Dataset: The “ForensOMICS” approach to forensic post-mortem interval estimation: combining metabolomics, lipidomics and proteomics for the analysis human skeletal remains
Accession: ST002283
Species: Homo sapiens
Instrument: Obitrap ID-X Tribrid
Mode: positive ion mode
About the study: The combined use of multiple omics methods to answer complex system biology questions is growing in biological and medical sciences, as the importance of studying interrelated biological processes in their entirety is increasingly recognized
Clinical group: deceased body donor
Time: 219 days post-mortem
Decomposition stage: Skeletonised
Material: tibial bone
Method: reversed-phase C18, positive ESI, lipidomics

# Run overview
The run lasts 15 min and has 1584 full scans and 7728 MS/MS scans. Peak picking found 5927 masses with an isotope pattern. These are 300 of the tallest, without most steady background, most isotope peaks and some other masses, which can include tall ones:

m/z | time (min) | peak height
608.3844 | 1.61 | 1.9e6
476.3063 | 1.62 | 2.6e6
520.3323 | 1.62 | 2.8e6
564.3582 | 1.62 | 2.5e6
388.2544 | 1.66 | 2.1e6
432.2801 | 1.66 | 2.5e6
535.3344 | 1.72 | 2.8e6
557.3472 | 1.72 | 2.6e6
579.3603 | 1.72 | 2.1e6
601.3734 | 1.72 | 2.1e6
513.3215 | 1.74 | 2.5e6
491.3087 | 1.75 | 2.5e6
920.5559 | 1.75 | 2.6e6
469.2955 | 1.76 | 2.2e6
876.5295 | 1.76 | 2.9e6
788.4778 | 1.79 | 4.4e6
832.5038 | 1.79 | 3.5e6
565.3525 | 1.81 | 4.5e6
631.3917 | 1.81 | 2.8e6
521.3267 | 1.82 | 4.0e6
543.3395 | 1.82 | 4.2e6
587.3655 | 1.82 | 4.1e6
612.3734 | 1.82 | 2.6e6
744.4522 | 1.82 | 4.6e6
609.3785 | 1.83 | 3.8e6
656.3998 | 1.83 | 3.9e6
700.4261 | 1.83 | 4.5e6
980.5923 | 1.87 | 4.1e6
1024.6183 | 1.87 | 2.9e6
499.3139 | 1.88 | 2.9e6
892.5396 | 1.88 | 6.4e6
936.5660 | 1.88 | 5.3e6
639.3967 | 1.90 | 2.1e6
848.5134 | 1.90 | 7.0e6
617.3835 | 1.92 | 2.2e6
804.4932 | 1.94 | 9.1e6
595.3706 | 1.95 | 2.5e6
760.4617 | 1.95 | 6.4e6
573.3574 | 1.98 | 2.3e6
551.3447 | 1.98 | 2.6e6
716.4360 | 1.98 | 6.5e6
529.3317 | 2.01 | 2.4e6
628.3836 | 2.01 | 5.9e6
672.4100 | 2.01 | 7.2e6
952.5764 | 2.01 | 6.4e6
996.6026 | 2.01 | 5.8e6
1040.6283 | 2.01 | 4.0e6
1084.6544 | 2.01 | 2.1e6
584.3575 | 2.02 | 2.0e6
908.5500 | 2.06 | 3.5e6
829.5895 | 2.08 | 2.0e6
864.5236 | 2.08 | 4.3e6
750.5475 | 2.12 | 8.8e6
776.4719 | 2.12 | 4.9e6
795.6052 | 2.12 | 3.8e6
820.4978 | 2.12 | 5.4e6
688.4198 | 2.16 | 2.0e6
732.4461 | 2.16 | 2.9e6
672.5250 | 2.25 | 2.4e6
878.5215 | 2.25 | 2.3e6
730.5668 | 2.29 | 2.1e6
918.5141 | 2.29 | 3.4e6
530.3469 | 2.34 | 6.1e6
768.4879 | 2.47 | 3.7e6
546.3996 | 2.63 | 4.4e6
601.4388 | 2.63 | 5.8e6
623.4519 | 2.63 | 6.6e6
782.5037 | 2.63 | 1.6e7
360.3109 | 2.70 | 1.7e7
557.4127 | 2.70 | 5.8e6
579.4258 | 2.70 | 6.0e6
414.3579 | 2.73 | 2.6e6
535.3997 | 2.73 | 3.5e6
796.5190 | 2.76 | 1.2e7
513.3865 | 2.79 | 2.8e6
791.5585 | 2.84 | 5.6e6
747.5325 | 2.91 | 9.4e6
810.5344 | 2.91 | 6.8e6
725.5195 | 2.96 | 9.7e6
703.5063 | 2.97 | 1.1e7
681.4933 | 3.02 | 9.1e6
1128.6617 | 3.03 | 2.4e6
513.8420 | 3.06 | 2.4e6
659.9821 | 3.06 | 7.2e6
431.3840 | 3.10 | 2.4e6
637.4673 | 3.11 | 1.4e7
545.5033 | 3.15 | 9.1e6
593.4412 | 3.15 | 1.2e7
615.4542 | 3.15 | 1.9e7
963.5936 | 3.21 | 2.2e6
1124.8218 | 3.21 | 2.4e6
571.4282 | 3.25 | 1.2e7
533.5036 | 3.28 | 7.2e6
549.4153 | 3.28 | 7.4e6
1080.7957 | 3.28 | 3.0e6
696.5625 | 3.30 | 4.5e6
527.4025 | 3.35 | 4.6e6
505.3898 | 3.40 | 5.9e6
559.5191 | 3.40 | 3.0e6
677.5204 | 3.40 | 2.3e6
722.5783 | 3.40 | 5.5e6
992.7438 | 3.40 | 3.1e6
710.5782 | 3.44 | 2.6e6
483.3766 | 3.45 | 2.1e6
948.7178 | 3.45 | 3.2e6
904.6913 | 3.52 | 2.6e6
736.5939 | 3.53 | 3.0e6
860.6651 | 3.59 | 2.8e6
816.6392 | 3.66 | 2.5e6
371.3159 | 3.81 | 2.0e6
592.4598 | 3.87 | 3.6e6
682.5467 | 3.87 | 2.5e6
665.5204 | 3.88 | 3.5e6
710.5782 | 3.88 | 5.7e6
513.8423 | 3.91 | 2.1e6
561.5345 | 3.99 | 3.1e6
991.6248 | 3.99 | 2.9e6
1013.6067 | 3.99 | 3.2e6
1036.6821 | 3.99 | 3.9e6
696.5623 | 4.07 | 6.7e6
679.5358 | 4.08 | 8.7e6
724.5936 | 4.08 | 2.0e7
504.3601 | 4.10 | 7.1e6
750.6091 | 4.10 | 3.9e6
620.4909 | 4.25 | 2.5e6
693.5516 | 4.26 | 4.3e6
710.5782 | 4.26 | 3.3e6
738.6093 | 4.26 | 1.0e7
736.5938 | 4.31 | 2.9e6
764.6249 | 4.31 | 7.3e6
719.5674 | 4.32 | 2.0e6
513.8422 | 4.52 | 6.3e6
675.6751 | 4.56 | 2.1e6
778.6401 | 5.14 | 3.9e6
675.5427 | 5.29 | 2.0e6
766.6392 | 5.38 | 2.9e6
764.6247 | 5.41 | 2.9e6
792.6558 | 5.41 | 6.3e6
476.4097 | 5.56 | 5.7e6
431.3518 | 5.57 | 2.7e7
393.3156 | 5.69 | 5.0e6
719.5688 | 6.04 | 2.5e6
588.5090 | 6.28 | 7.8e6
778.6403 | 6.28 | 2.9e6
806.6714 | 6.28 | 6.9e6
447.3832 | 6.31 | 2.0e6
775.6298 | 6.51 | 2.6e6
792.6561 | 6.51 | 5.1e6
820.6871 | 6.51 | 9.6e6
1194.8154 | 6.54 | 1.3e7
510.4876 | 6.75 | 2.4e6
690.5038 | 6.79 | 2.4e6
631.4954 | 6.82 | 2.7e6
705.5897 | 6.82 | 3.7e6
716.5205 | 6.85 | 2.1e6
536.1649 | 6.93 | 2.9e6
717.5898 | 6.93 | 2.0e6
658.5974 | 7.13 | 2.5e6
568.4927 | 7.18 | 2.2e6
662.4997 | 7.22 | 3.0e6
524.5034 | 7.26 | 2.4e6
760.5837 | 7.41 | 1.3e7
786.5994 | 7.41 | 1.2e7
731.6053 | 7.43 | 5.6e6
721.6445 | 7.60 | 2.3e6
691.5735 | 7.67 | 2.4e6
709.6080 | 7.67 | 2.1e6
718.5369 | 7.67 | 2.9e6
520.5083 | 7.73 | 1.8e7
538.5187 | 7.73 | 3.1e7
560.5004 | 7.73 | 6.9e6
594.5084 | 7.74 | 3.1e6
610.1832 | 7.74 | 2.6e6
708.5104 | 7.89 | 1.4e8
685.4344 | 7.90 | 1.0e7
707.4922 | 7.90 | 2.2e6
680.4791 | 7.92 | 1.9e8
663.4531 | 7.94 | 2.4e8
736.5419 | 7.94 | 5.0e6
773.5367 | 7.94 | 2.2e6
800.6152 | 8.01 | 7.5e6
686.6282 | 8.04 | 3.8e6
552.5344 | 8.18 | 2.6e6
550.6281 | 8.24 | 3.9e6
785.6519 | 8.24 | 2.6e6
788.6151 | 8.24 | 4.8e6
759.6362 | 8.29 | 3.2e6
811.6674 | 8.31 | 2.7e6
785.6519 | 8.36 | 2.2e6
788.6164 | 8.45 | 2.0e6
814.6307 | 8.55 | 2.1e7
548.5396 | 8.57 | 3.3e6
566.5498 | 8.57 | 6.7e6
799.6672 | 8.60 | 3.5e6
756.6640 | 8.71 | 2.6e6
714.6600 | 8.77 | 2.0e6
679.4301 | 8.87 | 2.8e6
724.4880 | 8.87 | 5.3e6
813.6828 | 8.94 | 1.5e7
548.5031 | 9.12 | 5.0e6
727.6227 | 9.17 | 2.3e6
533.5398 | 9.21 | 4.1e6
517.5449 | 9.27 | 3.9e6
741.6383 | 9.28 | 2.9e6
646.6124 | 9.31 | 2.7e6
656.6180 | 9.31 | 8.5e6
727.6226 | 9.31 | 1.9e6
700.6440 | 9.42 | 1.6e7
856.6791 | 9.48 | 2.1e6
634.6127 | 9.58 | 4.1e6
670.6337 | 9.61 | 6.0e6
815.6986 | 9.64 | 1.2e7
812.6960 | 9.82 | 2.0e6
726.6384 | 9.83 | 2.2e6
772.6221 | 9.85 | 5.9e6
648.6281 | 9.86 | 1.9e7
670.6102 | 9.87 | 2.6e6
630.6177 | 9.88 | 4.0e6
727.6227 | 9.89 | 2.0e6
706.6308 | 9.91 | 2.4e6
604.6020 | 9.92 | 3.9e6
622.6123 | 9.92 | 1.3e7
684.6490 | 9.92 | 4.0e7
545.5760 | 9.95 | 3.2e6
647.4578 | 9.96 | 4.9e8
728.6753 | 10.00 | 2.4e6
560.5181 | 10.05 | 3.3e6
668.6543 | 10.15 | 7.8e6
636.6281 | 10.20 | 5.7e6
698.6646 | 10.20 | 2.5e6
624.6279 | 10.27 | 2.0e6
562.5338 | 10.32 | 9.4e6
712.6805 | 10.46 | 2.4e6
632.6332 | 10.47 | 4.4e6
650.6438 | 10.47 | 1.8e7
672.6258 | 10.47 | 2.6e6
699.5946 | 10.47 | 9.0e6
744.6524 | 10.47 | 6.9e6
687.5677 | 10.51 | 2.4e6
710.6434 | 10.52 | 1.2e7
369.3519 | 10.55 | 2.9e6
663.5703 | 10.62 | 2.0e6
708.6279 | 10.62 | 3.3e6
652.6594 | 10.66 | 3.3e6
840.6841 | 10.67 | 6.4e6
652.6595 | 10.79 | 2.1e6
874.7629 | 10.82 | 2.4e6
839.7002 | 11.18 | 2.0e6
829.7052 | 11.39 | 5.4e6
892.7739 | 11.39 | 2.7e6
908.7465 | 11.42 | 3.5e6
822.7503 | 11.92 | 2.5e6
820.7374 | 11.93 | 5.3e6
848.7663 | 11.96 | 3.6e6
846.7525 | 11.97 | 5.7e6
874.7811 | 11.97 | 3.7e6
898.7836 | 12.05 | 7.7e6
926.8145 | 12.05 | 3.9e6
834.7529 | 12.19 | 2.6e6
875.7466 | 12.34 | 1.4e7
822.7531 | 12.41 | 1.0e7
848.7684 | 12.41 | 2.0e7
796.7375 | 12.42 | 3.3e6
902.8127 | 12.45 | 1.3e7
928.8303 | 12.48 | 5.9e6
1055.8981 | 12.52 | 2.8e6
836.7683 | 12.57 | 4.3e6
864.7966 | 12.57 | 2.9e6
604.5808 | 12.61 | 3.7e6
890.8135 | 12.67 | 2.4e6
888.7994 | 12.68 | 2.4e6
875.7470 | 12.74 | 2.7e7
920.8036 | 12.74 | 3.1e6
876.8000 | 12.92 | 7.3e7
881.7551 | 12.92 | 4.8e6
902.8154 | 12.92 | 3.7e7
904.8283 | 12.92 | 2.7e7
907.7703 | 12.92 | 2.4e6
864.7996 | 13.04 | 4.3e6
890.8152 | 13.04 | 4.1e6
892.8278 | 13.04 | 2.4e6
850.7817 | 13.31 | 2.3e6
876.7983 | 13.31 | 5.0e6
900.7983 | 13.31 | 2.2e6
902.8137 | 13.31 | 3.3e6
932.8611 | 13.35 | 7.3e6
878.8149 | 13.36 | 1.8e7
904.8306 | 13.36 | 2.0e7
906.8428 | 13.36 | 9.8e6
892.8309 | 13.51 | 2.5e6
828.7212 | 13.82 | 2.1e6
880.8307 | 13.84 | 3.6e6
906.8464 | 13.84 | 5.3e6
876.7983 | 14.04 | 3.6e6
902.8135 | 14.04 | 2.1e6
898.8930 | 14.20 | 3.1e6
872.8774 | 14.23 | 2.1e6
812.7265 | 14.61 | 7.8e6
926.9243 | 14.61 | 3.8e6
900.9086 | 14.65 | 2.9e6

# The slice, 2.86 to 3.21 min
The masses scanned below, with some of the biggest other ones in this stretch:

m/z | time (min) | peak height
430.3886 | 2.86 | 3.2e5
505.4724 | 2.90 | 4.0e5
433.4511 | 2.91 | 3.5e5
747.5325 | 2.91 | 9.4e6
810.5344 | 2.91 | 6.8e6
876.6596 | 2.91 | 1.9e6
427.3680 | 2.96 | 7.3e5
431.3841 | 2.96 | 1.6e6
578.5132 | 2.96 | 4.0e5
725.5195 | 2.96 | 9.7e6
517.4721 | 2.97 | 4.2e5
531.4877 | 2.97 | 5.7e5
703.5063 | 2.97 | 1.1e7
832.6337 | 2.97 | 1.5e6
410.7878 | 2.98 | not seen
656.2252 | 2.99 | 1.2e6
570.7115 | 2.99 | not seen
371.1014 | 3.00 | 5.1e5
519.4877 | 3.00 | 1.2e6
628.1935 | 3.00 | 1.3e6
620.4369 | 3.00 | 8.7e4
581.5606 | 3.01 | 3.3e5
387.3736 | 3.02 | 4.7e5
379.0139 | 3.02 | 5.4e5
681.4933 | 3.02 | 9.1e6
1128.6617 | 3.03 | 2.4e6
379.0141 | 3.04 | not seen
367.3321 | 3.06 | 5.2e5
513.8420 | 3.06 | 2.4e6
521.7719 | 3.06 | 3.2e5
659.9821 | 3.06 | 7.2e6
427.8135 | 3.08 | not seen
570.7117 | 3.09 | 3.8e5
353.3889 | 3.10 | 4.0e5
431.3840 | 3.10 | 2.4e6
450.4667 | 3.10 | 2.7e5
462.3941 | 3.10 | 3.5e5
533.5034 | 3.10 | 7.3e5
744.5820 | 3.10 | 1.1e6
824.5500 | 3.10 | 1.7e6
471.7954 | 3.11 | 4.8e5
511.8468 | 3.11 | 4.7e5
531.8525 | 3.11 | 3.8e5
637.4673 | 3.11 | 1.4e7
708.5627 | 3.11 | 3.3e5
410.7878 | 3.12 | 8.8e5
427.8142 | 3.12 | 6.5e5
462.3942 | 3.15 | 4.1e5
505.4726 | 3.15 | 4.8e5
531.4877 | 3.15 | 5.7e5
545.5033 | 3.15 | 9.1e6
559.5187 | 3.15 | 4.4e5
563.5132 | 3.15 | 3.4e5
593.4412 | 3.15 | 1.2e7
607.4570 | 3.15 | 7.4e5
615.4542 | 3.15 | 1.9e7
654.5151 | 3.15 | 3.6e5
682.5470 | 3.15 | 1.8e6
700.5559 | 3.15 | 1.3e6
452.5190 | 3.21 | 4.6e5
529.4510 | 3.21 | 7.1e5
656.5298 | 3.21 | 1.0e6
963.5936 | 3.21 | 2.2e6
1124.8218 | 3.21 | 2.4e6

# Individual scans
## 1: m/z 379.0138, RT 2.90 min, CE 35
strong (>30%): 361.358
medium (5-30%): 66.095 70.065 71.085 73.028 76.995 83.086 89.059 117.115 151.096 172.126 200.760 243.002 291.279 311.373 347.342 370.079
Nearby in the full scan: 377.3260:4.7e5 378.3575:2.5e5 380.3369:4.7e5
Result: Low-mass fragments fit 151.096 C6H15O4+, 89.059 C4H9O2+, 83.086 C6H11+, 73.028 C3H5O2+, 71.085 C5H11+, 70.065 C4H8N+. No formula scored well. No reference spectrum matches.

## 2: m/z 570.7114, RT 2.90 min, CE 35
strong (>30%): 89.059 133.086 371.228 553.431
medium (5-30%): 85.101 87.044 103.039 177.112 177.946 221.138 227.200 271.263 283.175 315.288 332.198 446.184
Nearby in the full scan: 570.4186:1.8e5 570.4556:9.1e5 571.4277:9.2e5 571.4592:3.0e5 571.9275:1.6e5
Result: Low-mass fragments fit 103.039 C4H7O3+, 89.059 C4H9O2+, 87.044 C4H7O2+, 85.101 C6H13+. Commonly read as 89.059 (polyethylene glycol unit), though other structures fit. No formula scored well. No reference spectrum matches.

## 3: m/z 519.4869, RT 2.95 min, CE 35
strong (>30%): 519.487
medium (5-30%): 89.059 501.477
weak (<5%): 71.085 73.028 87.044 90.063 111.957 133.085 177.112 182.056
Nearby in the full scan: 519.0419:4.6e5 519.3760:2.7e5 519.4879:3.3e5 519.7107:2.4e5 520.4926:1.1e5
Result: Precursor loses H2O to 501.477. Low-mass fragments fit 89.059 C4H9O2+, 87.044 C4H7O2+, 73.028 C3H5O2+, 71.085 C5H11+. Commonly read as 89.059 (polyethylene glycol unit), though other structures fit. No formula scored well. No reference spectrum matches. The spectrum may be mixed.

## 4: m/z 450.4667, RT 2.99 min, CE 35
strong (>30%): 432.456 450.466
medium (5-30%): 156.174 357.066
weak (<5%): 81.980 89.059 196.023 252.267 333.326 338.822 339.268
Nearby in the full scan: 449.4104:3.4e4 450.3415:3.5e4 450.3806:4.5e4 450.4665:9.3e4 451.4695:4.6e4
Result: Ion formula probably C30H60NO+. This scan alone may not settle the call.
Structure candidates for C30H59NO [M+H]+, most likely first: 1-[(9Z,12Z)-octadeca-9,12-dienoxy]dodecan-2-amine, CCCCCC=CCC=CCCCCCCCCOCC(N)CCCCCCCCCC (0.10); 2-(decylamino)-3-tetradecylidenecyclohexan-1-ol, CCCCCCCCCCCCCC=C1CCCC(O)C1NCCCCCCCCCC (0.05); not listed (0.85)
Peak assignments: 156.174 C10H22N+; 432.456 C30H58N+ (H2O lost); 450.466 C30H60NO+ (precursor)

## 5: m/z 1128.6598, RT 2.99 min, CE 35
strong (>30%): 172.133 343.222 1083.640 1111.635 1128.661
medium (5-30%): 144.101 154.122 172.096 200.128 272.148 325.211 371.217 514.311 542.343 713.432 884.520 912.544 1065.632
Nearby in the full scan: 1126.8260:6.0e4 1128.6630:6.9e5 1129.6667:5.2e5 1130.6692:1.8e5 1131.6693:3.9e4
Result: [M+NH4]+ of valinomycin (C54H90N6O18); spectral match. C1(C(C)C)N=C(O)C(C)OC(=O)C(C(C)C)N=C(O)C(C(C)C)OC(=O)C(C(C)C)N=C(O)C(C)OC(=O)C(C(C)C)N=C(O)C(C(C)C)OC(=O)C(C(C)C)N=C(O)C(C)OC(=O)C(C(C)C)N=C(O)C(C(C)C)OC1=O. Compound class: Organic acids and derivatives / Peptidomimetics.
Peak assignments: 144.101 C7H14NO2+; 154.122 C9H16NO+; 172.096 C8H14NO3+; 172.133 C9H18NO2+; 200.128 C10H18NO3+; 272.148 C13H22NO5+; 1065.632 C53H89N6O16+ (CH5NO2 lost); 1083.640 C53H91N6O17+ (CH3NO lost); 1111.635 C54H91N6O18+ (NH3 lost); 1128.661 C54H94N7O18+ (precursor)

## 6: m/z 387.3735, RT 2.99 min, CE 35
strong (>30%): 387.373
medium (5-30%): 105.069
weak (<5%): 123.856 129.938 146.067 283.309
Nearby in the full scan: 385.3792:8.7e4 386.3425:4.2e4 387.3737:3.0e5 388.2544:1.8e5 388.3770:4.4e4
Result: Low-mass fragments fit 105.069 C8H9+. Tentative formulas, best first: C26H47N2+ 0.36. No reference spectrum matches.

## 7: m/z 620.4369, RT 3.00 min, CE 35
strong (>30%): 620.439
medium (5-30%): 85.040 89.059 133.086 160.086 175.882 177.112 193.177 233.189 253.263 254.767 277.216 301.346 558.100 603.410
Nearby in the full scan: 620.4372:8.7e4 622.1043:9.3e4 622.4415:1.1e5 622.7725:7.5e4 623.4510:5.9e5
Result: Precursor loses NH3 to 603.410. Low-mass fragments fit 160.086 C9H10N3+, 89.059 C4H9O2+, 85.040 C3H5N2O+. Commonly read as 89.059 (polyethylene glycol unit), though other structures fit. No formula scored well. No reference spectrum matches.

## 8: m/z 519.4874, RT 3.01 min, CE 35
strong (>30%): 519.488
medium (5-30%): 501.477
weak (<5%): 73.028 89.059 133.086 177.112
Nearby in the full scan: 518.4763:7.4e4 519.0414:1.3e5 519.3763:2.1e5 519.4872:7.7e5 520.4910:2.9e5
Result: Formula C33H62N2O2 ([M+H]+), rings plus double bonds: 4. No structure assigned.
Peak assignments: 73.028 C3H5O2+; 501.477 C33H61N2O+ (H2O lost); 519.488 C33H63N2O2+ (precursor)

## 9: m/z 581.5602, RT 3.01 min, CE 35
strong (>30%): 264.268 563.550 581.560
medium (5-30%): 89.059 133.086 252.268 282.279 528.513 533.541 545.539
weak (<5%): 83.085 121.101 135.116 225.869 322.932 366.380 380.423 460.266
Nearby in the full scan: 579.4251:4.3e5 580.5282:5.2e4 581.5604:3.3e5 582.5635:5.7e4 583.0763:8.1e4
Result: Ion C36H73N2O3+, likely [M+NH4]+ of C36H69NO3; structure open. Class: Sphingolipids.
Peak assignments: 83.085 C6H11+; 121.101 C9H13+; 252.268 C17H34N+; 264.268 C18H34N+; 282.279 C18H36NO+; 528.513 C36H66NO+ (2 H2O + NH3 lost); 545.539 C36H69N2O+ (2 H2O lost); 563.550 C36H71N2O2+ (H2O lost); 581.560 C36H73N2O3+ (precursor)

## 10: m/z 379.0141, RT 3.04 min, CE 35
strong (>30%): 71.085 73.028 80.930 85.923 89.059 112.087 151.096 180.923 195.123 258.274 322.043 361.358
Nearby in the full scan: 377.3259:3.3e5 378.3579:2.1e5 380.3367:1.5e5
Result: Likely inorganic or metal-containing ion. This scan alone may not settle the call.

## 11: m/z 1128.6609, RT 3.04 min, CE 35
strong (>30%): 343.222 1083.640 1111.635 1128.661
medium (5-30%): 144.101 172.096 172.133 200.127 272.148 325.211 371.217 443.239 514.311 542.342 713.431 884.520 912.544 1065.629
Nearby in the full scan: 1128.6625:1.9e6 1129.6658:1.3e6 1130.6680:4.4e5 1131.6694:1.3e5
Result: [M+NH4]+, C54H90N6O18, CC1OC(=O)C(C(C)C)N=C(O)C(C(C)C)OC(=O)C(C(C)C)N=C(O)C(C)OC(=O)C(C(C)C)N=C(O)C(C(C)C)OC(=O)C(C(C)C)N=C(O)C(C)OC(=O)C(C(C)C)N=C(O)C(C(C)C)OC(=O)C(C(C)C)N=C1O, valinomycin [level 2]. Compound class: Organic acids and derivatives / Peptidomimetics.
Peak assignments: 144.101 C7H14NO2+; 172.096 C8H14NO3+; 172.133 C9H18NO2+; 200.127 C10H18NO3+; 272.148 C13H22NO5+; 1065.629 C53H89N6O16+ (CH5NO2 lost); 1083.640 C53H91N6O17+ (CH3NO lost); 1111.635 C54H91N6O18+ (NH3 lost); 1128.661 C54H94N7O18+ (precursor)

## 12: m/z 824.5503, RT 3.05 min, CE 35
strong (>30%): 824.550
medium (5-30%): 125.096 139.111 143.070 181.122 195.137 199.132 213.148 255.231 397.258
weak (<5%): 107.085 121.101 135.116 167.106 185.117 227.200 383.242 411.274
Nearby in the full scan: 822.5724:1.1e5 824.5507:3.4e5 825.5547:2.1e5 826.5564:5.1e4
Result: Tentatively CCC1CC2CCC(O2)C(C)C(=O)OC(C)CC2CCC(O2)C(C)C(=O)OC(C(C)C)CC2CCC(O2)C(C)C(=O)OC(C(C)C)CC2CCC(O2)C(C)C(=O)O1 or a related isomer (C45H74O12, [M+NH4]+). Class: Carboxylic acids and derivatives.
Structure candidates for C45H74O12 [M+NH4]+, most likely first: CCC1CC2CCC(O2)C(C)C(=O)OC(C)CC2CCC(O2)C(C)C(=O)OC(C(C)C)CC2CCC(O2)C(C)C(=O)OC(C(C)C)CC2CCC(O2)C(C)C(=O)O1 (0.21); CCC1CC2CCC(O2)C(C)C(=O)OC(C(C)C)CC2CCC(O2)C(C)C(=O)OC(C(C)C)CC2CCC(O2)C(C)C(=O)OC(C)CC2CCC(O2)C(C)C(=O)O1 (0.16); CCC1CC2CCC(O2)C(C)C(=O)OC(CC)CC2CCC(O2)C(C)C(=O)OC(C(C)C)CC2CCC(O2)C(C)C(=O)OC(CC)CC2CCC(O2)C(C)C(=O)O1 (in silico) (0.06); not listed (0.57)
Peak assignments: 107.085 C8H11+; 121.101 C9H13+; 125.096 C8H13O+; 135.116 C10H15+; 139.111 C9H15O+; 143.070 C7H11O3+; 167.106 C10H15O2+; 181.122 C11H17O2+; 185.117 C10H17O3+; 195.137 C12H19O2+; 199.132 C11H19O3+; 213.148 C12H21O3+; 227.200 C14H27O2+; 255.231 C16H31O2+; 383.242 C21H35O6+; 397.258 C22H37O6+; 411.274 C23H39O6+; 824.550 C45H78NO12+ (precursor)

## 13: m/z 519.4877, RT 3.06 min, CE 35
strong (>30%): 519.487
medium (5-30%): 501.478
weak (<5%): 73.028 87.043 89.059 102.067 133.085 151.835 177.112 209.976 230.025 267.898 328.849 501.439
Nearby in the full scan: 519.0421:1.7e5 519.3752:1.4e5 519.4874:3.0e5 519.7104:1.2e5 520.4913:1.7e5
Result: Precursor loses H2O to 501.478. Low-mass fragments fit 89.059 C4H9O2+, 87.043 C4H7O2+, 73.028 C3H5O2+. Commonly read as 89.059 (polyethylene glycol unit), though other structures fit. No formula scored well. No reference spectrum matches. The spectrum may be mixed.

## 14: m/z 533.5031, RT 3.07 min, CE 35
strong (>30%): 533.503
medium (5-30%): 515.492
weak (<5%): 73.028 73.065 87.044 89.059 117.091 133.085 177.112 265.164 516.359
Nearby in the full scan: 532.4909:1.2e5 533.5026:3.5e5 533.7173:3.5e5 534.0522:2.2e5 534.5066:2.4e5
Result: Precursor loses H2O to 515.492. Low-mass fragments fit 117.091 C6H13O2+, 89.059 C4H9O2+, 87.044 C4H7O2+, 73.065 C4H9O+, 73.028 C3H5O2+. Commonly read as 89.059 (polyethylene glycol unit), though other structures fit. No formula scored well. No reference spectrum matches. The spectrum may be mixed.

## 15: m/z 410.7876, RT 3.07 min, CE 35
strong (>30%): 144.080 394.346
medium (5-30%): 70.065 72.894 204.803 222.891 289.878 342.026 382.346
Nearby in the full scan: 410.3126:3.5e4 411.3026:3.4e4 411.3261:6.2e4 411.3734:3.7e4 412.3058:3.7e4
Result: Likely inorganic or metal-containing ion. This scan alone may not settle the call.

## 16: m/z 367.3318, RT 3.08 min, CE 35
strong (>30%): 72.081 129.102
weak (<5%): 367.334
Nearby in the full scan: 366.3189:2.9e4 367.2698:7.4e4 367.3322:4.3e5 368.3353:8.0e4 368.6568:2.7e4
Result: Ion C22H43N2O2+, likely [M+H]+ of C22H42N2O2; structure open.
Structure candidates for C22H42N2O2 [M+H]+, most likely first: CCCCCCCCCCCCCCCC(=O)NCC(=O)N1CCCC1 (in silico) (0.14); not listed (0.86)
Peak assignments: 72.081 C4H10N+; 129.102 C6H13N2O+; 367.334 C22H43N2O2+ (precursor)

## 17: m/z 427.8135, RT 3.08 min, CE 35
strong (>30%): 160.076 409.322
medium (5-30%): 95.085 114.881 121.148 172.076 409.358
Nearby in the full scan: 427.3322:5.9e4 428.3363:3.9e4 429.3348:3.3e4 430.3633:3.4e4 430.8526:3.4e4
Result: Likely inorganic or metal-containing ion. This scan alone may not settle the call.

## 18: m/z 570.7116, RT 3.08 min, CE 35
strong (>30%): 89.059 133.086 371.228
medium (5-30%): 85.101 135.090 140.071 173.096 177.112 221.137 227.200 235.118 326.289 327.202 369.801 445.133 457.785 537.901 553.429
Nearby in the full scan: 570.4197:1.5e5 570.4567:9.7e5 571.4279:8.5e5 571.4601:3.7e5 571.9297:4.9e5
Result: Low-mass fragments fit 140.071 C7H10NO2+, 89.059 C4H9O2+, 85.101 C6H13+. Commonly read as 89.059 (polyethylene glycol unit), though other structures fit. No formula scored well. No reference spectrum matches.

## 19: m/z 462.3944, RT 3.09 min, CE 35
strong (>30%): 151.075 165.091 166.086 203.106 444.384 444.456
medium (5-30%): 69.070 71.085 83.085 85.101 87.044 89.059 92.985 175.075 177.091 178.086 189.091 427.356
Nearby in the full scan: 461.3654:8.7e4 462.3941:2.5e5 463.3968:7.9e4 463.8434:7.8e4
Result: Ion formula probably C29H52NO3+.
Peak assignments: 69.070 C5H9+; 71.085 C5H11+; 83.085 C6H11+; 85.101 C6H13+; 87.044 C4H7O2+; 151.075 C9H11O2+; 165.091 C10H13O2+; 166.086 C9H12NO2+; 175.075 C11H11O2+; 177.091 C11H13O2+; 178.086 C10H12NO2+; 189.091 C12H13O2+; 203.106 C13H15O2+; 427.356 C29H47O2+ (H2O + NH3 lost); 444.384 C29H50NO2+ (H2O lost)

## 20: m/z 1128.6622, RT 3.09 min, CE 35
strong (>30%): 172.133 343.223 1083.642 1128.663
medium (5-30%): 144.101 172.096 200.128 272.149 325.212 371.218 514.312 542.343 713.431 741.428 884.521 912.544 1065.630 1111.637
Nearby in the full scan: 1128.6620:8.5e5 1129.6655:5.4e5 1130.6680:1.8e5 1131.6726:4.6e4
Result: [M+NH4]+, C54H90N6O18, CC1OC(=O)C(C(C)C)N=C(O)C(C(C)C)OC(=O)C(C(C)C)N=C(O)C(C)OC(=O)C(C(C)C)N=C(O)C(C(C)C)OC(=O)C(C(C)C)N=C(O)C(C)OC(=O)C(C(C)C)N=C(O)C(C(C)C)OC(=O)C(C(C)C)N=C1O, valinomycin [level 2]. Compound class: Organic acids and derivatives / Peptidomimetics.
Peak assignments: 144.101 C7H14NO2+; 172.096 C8H14NO3+; 172.133 C9H18NO2+; 200.128 C10H18NO3+; 272.149 C13H22NO5+; 1065.630 C53H89N6O16+ (CH5NO2 lost); 1083.642 C53H91N6O17+ (CH3NO lost); 1111.637 C54H91N6O18+ (NH3 lost); 1128.663 C54H94N7O18+ (precursor)

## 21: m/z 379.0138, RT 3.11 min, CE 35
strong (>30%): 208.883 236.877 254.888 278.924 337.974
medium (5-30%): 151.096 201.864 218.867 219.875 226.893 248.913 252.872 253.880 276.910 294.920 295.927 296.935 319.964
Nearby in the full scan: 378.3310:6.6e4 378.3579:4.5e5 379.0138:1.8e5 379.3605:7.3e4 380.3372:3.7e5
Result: Likely inorganic or metal-containing ion.

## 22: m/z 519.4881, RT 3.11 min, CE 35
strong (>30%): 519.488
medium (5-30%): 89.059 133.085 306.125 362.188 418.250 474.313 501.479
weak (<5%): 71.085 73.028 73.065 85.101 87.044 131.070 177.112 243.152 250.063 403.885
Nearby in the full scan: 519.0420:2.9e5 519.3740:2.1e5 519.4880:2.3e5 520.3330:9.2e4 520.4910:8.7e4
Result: Low-mass fragments fit 131.070 C6H11O3+, 89.059 C4H9O2+, 87.044 C4H7O2+, 85.101 C6H13+, 73.065 C4H9O+, 73.028 C3H5O2+, 71.085 C5H11+. Commonly read as 89.059 (polyethylene glycol unit), though other structures fit. No formula scored well. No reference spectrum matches. The spectrum may be mixed.

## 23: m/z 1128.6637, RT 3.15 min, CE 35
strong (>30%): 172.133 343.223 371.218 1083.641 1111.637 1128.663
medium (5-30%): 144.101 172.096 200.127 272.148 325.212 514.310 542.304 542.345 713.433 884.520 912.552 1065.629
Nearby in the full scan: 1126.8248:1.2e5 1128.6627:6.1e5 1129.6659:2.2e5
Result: C54H90N6O18, seen as [M+NH4]+. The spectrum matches valinomycin, CC1OC(=O)C(C(C)C)N=C(O)C(C(C)C)OC(=O)C(C(C)C)N=C(O)C(C)OC(=O)C(C(C)C)N=C(O)C(C(C)C)OC(=O)C(C(C)C)N=C(O)C(C)OC(=O)C(C(C)C)N=C(O)C(C(C)C)OC(=O)C(C(C)C)N=C1O (MSI level 2).
Peak assignments: 144.101 C7H14NO2+; 172.096 C8H14NO3+; 172.133 C9H18NO2+; 200.127 C10H18NO3+; 272.148 C13H22NO5+; 1065.629 C53H89N6O16+ (CH5NO2 lost); 1083.641 C53H91N6O17+ (CH3NO lost); 1111.637 C54H91N6O18+ (NH3 lost); 1128.663 C54H94N7O18+ (precursor)

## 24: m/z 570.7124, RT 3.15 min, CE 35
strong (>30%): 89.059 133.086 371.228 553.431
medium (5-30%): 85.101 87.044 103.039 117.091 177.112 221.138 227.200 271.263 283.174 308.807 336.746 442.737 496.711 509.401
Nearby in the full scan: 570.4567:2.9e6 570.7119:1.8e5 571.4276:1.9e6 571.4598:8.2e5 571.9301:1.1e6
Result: Low-mass fragments fit 117.091 C6H13O2+, 103.039 C4H7O3+, 89.059 C4H9O2+, 87.044 C4H7O2+, 85.101 C6H13+. Commonly read as 89.059 (polyethylene glycol unit), though other structures fit. No formula scored well. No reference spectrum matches. The spectrum may be mixed.

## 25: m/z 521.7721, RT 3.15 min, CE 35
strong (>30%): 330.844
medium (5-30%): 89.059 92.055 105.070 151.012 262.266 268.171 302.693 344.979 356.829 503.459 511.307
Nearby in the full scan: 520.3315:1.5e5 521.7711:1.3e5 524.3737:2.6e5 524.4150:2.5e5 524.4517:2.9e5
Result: Low-mass fragments fit 105.070 C8H9+, 89.059 C4H9O2+. Commonly read as 89.059 (polyethylene glycol unit), though other structures fit. No formula scored well. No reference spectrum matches.

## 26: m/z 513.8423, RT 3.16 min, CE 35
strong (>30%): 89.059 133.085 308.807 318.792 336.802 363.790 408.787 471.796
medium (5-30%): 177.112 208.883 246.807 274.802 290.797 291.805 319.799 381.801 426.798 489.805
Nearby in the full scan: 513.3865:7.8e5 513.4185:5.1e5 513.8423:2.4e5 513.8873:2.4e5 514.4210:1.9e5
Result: Likely inorganic or metal-containing ion. This scan alone may not settle the call. The spectrum may be mixed.

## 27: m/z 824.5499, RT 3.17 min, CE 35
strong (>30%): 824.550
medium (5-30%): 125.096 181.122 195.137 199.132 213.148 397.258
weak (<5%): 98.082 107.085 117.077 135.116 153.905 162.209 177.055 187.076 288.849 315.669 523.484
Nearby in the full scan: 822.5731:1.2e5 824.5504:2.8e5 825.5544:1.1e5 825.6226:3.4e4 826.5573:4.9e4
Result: Tentatively CCC1CC2CCC(O2)C(C)C(=O)OC(C)CC2CCC(O2)C(C)C(=O)OC(C(C)C)CC2CCC(O2)C(C)C(=O)OC(C(C)C)CC2CCC(O2)C(C)C(=O)O1 or a related isomer (C45H74O12, [M+NH4]+). Class: Carboxylic acids and derivatives.
Structure candidates for C45H74O12 [M+NH4]+, most likely first: CCC1CC2CCC(O2)C(C)C(=O)OC(C)CC2CCC(O2)C(C)C(=O)OC(C(C)C)CC2CCC(O2)C(C)C(=O)OC(C(C)C)CC2CCC(O2)C(C)C(=O)O1 (0.21); CCC1CC2CCC(O2)C(C)C(=O)OC(C(C)C)CC2CCC(O2)C(C)C(=O)OC(C(C)C)CC2CCC(O2)C(C)C(=O)OC(C)CC2CCC(O2)C(C)C(=O)O1 (0.16); CCC1CC2CCC(O2)C(C)C(=O)OC(CC)CC2CCC(O2)C(C)C(=O)OC(C(C)C)CC2CCC(O2)C(C)C(=O)OC(CC)CC2CCC(O2)C(C)C(=O)O1 (in silico) (0.06); not listed (0.57)
Peak assignments: 107.085 C8H11+; 125.096 C8H13O+; 135.116 C10H15+; 181.122 C11H17O2+; 187.076 C12H11O2+; 195.137 C12H19O2+; 199.132 C11H19O3+; 213.148 C12H21O3+; 397.258 C22H37O6+; 523.484 C37H63O+; 824.550 C45H78NO12+ (precursor)

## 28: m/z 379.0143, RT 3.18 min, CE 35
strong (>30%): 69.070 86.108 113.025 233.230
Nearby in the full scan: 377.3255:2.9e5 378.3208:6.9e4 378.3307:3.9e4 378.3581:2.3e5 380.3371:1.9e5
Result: Likely inorganic or metal-containing ion. This scan alone may not settle the call.

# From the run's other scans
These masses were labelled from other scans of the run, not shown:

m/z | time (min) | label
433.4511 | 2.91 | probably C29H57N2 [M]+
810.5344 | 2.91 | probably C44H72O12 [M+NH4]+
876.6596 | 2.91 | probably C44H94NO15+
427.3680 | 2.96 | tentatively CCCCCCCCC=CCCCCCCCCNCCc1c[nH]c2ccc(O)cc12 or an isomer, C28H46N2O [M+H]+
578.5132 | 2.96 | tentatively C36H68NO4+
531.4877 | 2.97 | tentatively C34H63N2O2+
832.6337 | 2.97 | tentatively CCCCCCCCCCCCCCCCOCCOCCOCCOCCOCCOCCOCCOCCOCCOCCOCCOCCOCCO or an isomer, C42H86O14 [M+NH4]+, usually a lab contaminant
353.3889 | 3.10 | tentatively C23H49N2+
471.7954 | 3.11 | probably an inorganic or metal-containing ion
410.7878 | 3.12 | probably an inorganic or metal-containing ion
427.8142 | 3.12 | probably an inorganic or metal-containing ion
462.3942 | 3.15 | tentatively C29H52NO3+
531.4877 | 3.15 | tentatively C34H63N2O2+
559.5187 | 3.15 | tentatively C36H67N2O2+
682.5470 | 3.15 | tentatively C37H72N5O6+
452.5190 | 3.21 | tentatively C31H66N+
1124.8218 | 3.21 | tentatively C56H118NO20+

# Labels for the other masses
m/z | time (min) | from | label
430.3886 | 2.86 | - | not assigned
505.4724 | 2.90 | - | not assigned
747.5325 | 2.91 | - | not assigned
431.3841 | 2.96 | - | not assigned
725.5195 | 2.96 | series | probably an ethoxylated polymer, one of a series with steps of C2H4O
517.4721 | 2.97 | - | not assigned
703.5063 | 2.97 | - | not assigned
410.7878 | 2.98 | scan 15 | probably an inorganic or metal-containing ion (not in the survey scan, so doubtful)
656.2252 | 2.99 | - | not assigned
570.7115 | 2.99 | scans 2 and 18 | not assigned
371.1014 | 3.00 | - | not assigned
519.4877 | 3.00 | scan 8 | probably C33H62N2O2 [M+H]+
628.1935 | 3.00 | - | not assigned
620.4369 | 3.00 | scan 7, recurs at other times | not assigned (perhaps background, or a peak's tail)
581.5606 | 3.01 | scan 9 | probably C36H69NO3 [M+NH4]+
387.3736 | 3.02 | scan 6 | not assigned
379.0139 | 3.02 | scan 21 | probably an inorganic or metal-containing ion
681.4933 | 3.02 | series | probably an ethoxylated polymer, one of a series with steps of C2H4O
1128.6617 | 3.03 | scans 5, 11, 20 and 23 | putatively valinomycin, C54H90N6O18 [M+NH4]+
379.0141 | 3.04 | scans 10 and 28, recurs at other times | probably an inorganic or metal-containing ion (not in the survey scan, so doubtful) (perhaps background, or a peak's tail)
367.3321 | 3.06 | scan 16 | probably C22H42N2O2 [M+H]+
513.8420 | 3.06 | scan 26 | probably an inorganic or metal-containing ion
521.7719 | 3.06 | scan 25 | not assigned
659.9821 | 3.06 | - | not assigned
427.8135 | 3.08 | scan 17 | probably an inorganic or metal-containing ion (not in the survey scan, so doubtful)
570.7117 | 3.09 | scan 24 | not assigned
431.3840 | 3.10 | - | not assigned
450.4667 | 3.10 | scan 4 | tentatively C30H60NO+
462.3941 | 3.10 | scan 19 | tentatively C29H52NO3+
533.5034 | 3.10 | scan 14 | not assigned
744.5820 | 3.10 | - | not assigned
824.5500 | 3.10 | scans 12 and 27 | tentatively CCC1CC2CCC(O2)C(C)C(=O)OC(C)CC2CCC(O2)C(C)C(=O)OC(C(C)C)CC2CCC(O2)C(C)C(=O)OC(C(C)C)CC2CCC(O2)C(C)C(=O)O1 or an isomer, C45H74O12 [M+NH4]+
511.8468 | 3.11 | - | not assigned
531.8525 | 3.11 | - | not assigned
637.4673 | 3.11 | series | probably an ethoxylated polymer, one of a series with steps of C2H4O
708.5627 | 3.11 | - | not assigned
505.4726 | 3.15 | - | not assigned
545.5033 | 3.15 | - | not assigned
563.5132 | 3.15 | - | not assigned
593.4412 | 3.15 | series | probably an ethoxylated polymer, one of a series with steps of C2H4O
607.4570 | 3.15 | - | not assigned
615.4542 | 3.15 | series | probably an ethoxylated polymer, one of a series with steps of C2H4O
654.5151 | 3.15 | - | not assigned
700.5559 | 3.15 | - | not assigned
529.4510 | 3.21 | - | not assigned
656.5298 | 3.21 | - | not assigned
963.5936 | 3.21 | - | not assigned